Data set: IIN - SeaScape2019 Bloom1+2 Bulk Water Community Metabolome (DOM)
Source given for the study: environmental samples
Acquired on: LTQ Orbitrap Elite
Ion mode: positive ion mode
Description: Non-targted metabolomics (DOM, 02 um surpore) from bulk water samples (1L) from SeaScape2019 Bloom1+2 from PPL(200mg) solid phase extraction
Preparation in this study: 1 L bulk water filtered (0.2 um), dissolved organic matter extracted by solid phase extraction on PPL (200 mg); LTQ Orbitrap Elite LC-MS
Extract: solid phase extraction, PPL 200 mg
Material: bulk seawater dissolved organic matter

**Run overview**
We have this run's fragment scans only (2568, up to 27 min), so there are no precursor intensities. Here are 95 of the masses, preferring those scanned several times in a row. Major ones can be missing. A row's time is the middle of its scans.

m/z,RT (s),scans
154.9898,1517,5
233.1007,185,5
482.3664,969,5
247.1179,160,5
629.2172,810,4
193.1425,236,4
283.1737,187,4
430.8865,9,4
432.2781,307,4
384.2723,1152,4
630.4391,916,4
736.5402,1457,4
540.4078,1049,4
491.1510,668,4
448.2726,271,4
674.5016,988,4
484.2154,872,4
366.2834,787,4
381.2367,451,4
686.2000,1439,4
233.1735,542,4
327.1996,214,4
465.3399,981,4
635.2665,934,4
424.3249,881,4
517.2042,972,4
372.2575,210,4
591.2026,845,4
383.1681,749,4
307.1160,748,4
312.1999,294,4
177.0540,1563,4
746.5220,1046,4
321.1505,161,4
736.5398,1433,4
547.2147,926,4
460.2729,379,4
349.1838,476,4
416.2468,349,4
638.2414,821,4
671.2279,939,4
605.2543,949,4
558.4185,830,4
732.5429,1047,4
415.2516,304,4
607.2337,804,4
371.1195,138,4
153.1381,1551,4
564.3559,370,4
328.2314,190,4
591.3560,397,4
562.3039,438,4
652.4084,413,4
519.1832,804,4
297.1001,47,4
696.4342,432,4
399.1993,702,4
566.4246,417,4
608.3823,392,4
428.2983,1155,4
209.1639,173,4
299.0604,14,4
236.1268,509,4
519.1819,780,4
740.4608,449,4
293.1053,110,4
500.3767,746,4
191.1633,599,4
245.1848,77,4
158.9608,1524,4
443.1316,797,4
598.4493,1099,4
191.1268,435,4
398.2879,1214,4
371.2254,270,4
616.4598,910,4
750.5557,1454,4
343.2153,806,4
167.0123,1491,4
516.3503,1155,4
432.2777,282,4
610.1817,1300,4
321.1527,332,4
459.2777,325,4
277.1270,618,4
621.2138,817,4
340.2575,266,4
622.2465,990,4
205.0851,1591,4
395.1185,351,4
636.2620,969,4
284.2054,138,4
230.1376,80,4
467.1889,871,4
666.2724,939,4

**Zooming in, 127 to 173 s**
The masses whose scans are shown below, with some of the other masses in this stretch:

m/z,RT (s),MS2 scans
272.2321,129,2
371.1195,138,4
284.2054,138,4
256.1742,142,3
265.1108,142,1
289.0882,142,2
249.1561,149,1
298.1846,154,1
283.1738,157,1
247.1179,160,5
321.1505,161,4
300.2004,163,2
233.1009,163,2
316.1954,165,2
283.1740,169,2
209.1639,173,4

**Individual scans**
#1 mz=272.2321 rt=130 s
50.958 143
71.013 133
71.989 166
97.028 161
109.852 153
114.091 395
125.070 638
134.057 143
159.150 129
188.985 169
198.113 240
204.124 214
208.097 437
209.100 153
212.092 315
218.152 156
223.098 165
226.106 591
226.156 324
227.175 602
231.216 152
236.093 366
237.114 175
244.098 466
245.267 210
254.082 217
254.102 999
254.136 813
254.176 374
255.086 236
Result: Mass differences fit C2H7N to 227.175. Fragments with one fitting formula: 114.091 C6H12NO+, 71.013 C3H3O2+. No formula scored well. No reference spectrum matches.

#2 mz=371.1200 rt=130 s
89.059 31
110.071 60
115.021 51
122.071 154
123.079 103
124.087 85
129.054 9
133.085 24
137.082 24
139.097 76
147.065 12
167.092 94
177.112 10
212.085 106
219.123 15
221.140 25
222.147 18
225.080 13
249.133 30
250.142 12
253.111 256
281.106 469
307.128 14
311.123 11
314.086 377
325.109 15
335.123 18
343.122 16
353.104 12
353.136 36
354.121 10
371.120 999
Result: Fragments with one fitting formula: 167.092 C7H11N4O+, 139.097 C6H11N4+, 137.082 C6H9N4+, 133.085 C6H13O3+, 124.087 C6H10N3+, 122.071 C6H8N3+, 110.071 C5H8N3+, 89.059 C4H9O2+. No formula scored well. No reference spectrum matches.

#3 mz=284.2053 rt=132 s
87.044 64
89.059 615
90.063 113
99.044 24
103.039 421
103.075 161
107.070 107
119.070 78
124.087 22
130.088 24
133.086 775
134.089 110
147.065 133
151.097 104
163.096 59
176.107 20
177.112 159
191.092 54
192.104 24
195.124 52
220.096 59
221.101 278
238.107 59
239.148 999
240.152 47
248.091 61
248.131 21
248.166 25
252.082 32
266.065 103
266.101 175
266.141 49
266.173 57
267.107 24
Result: Ion C12H30NO6+, likely [M+NH4]+ of C12H26O6; structure open. (p = 0.90).
Annotated peaks: 87.044 C4H7O2+; 89.059 C4H9O2+; 103.039 C4H7O3+; 103.075 C5H11O2+; 107.070 C4H11O3+; 119.070 C5H11O3+; 133.086 C6H13O3+; 147.065 C6H11O4+; 151.097 C6H15O4+; 239.148 C10H23O6+

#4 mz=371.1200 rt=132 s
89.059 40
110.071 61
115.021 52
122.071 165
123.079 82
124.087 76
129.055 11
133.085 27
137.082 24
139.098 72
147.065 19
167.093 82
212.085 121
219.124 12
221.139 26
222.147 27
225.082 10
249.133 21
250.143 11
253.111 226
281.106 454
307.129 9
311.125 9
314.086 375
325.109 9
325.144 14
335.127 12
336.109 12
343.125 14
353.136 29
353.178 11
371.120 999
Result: Fragments with one fitting formula: 167.093 C7H11N4O+, 139.098 C6H11N4+, 137.082 C6H9N4+, 133.085 C6H13O3+, 124.087 C6H10N3+, 122.071 C6H8N3+, 110.071 C5H8N3+, 89.059 C4H9O2+. No formula scored well. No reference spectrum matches.

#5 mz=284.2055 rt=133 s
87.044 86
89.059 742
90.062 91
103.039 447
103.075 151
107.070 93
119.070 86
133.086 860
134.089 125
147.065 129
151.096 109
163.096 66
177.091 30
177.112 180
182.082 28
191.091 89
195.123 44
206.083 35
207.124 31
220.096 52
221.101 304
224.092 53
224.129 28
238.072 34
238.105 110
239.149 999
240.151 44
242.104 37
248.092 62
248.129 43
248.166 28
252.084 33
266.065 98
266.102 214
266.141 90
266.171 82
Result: Ion C12H30NO6+, likely [M+NH4]+ of C12H26O6; structure open. (p = 0.89).
Annotated peaks: 87.044 C4H7O2+; 89.059 C4H9O2+; 103.039 C4H7O3+; 103.075 C5H11O2+; 107.070 C4H11O3+; 119.070 C5H11O3+; 133.086 C6H13O3+; 147.065 C6H11O4+; 151.096 C6H15O4+; 239.149 C10H23O6+

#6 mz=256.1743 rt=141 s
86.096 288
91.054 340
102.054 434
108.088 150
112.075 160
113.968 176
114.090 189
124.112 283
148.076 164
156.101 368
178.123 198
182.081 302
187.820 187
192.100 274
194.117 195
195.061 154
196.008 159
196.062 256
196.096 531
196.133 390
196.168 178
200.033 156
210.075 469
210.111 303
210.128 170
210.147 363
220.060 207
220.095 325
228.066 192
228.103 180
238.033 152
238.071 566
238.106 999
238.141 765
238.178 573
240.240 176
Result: Fragments with one fitting formula: 124.112 C8H14N+, 86.096 C5H12N+. Commonly read as 86.096 (leucine or isoleucine immonium), though other structures fit. No formula scored well. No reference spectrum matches.

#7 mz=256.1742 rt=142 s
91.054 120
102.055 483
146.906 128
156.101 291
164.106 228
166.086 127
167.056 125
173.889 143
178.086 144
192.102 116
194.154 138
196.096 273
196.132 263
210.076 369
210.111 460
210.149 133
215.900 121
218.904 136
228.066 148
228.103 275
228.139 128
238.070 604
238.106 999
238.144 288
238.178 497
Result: No formula scored well. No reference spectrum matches.

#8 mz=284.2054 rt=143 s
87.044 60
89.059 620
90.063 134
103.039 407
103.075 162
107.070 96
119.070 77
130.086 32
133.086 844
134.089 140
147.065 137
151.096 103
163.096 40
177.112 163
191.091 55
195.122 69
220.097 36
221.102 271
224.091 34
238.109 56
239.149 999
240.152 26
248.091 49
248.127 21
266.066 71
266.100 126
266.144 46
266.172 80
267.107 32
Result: Ion C12H30NO6+, likely [M+NH4]+ of C12H26O6; structure open. (p = 0.90).
Annotated peaks: 87.044 C4H7O2+; 89.059 C4H9O2+; 103.039 C4H7O3+; 103.075 C5H11O2+; 107.070 C4H11O3+; 119.070 C5H11O3+; 133.086 C6H13O3+; 147.065 C6H11O4+; 151.096 C6H15O4+; 195.122 C8H19O5+; 239.149 C10H23O6+

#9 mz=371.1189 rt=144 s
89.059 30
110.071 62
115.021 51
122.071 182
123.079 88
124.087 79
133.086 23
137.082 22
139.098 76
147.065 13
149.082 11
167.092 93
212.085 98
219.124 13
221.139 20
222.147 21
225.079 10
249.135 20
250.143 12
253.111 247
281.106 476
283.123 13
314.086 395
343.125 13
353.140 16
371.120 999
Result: Fragments with one fitting formula: 167.092 C7H11N4O+, 139.098 C6H11N4+, 124.087 C6H10N3+, 122.071 C6H8N3+, 110.071 C5H8N3+, 89.059 C4H9O2+. Formula candidates: C15H23N4O3S2+, score 0.20. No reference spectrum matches.

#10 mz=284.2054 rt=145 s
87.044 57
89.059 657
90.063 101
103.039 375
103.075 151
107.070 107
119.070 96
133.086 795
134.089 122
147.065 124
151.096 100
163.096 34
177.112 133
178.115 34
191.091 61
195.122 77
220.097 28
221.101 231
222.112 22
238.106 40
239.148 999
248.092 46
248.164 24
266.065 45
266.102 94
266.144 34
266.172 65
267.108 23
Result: Ion C12H30NO6+, likely [M+NH4]+ of C12H26O6; structure open. (p = 0.90).
Annotated peaks: 87.044 C4H7O2+; 89.059 C4H9O2+; 103.039 C4H7O3+; 103.075 C5H11O2+; 107.070 C4H11O3+; 119.070 C5H11O3+; 133.086 C6H13O3+; 147.065 C6H11O4+; 151.096 C6H15O4+; 195.122 C8H19O5+; 239.148 C10H23O6+

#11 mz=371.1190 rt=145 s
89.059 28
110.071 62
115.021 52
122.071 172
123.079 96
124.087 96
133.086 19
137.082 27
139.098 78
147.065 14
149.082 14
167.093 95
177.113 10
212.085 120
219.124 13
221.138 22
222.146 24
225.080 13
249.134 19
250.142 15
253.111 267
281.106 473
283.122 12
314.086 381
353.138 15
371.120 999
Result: Fragments with one fitting formula: 167.093 C7H11N4O+, 139.098 C6H11N4+, 137.082 C6H9N4+, 124.087 C6H10N3+, 122.071 C6H8N3+, 110.071 C5H8N3+, 89.059 C4H9O2+. Formula candidates: C15H23N4O3S2+, score 0.19. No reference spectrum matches.

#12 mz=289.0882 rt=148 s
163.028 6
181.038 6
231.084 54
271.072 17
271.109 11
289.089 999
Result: Ion formula probably C10H18NaO8+. (p = 0.71).
Annotated peaks: 231.084 C8H16NaO6+; 289.089 C10H18NaO8+ (precursor)

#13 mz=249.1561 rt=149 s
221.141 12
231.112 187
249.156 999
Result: Ion formula C12H22N2NaO2+; adduct and structure open. Another ion of the same compound would help confirm this.

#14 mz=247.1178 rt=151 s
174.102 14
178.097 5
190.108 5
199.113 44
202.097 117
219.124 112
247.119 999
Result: Ion C12H15N4O2+, likely [M+H]+ of C12H14N4O2; structure open. (p = 0.74).
Annotated peaks: 174.102 C10H12N3+; 178.097 C9H12N3O+; 202.097 C11H12N3O+; 219.124 C11H15N4O+; 247.119 C12H15N4O2+ (precursor)

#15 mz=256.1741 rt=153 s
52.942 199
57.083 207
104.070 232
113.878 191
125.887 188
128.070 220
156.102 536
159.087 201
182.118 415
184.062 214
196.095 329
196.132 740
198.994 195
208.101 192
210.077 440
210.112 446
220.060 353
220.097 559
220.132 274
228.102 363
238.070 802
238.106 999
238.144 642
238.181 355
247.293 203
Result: No formula scored well. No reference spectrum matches.

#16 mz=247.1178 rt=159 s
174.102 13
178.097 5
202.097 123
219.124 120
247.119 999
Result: Ion C12H15N4O2+, likely [M+H]+ of C12H14N4O2; structure open. (p = 0.76).
Annotated peaks: 174.102 C10H12N3+; 178.097 C9H12N3O+; 202.097 C11H12N3O+; 219.124 C11H15N4O+; 247.119 C12H15N4O2+ (precursor)

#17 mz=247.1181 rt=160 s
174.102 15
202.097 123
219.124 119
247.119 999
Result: Ion C12H15N4O2+, likely [M+H]+ of C12H14N4O2; structure open. (p = 0.76).
Annotated peaks: 174.102 C10H12N3+; 202.097 C11H12N3O+; 219.124 C11H15N4O+; 247.119 C12H15N4O2+ (precursor)

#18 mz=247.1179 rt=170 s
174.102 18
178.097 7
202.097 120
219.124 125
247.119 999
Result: Ion C12H15N4O2+, likely [M+H]+ of C12H14N4O2; structure open. (p = 0.76).
Annotated peaks: 174.102 C10H12N3+; 178.097 C9H12N3O+; 202.097 C11H12N3O+; 219.124 C11H15N4O+; 247.119 C12H15N4O2+ (precursor)

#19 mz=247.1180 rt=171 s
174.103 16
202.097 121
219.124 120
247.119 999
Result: Ion C12H15N4O2+, likely [M+H]+ of C12H14N4O2; structure open. (p = 0.76).
Annotated peaks: 174.103 C10H12N3+; 202.097 C11H12N3O+; 219.124 C11H15N4O+; 247.119 C12H15N4O2+ (precursor)

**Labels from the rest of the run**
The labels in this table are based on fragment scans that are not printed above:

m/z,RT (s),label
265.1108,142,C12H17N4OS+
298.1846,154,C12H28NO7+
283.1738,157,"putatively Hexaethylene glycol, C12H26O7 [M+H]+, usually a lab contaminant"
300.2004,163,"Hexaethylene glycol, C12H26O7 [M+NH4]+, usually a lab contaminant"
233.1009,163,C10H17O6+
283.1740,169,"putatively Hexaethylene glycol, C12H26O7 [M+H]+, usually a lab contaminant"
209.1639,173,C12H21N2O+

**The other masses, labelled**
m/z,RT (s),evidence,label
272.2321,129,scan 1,not assigned
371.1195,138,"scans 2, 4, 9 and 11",not assigned
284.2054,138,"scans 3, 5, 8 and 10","probably C12H26O6 [M+NH4]+, in a PEG-type series, so probably a contaminant"
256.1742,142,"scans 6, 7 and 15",not assigned
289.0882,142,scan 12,tentatively C10H18NaO8+
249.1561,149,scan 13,probably C12H22N2NaO2+
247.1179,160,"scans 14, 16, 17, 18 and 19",probably C12H14N4O2 [M+H]+
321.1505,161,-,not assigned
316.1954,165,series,"likely a PEG-type polymer or detergent, in a series with steps of C2H4O"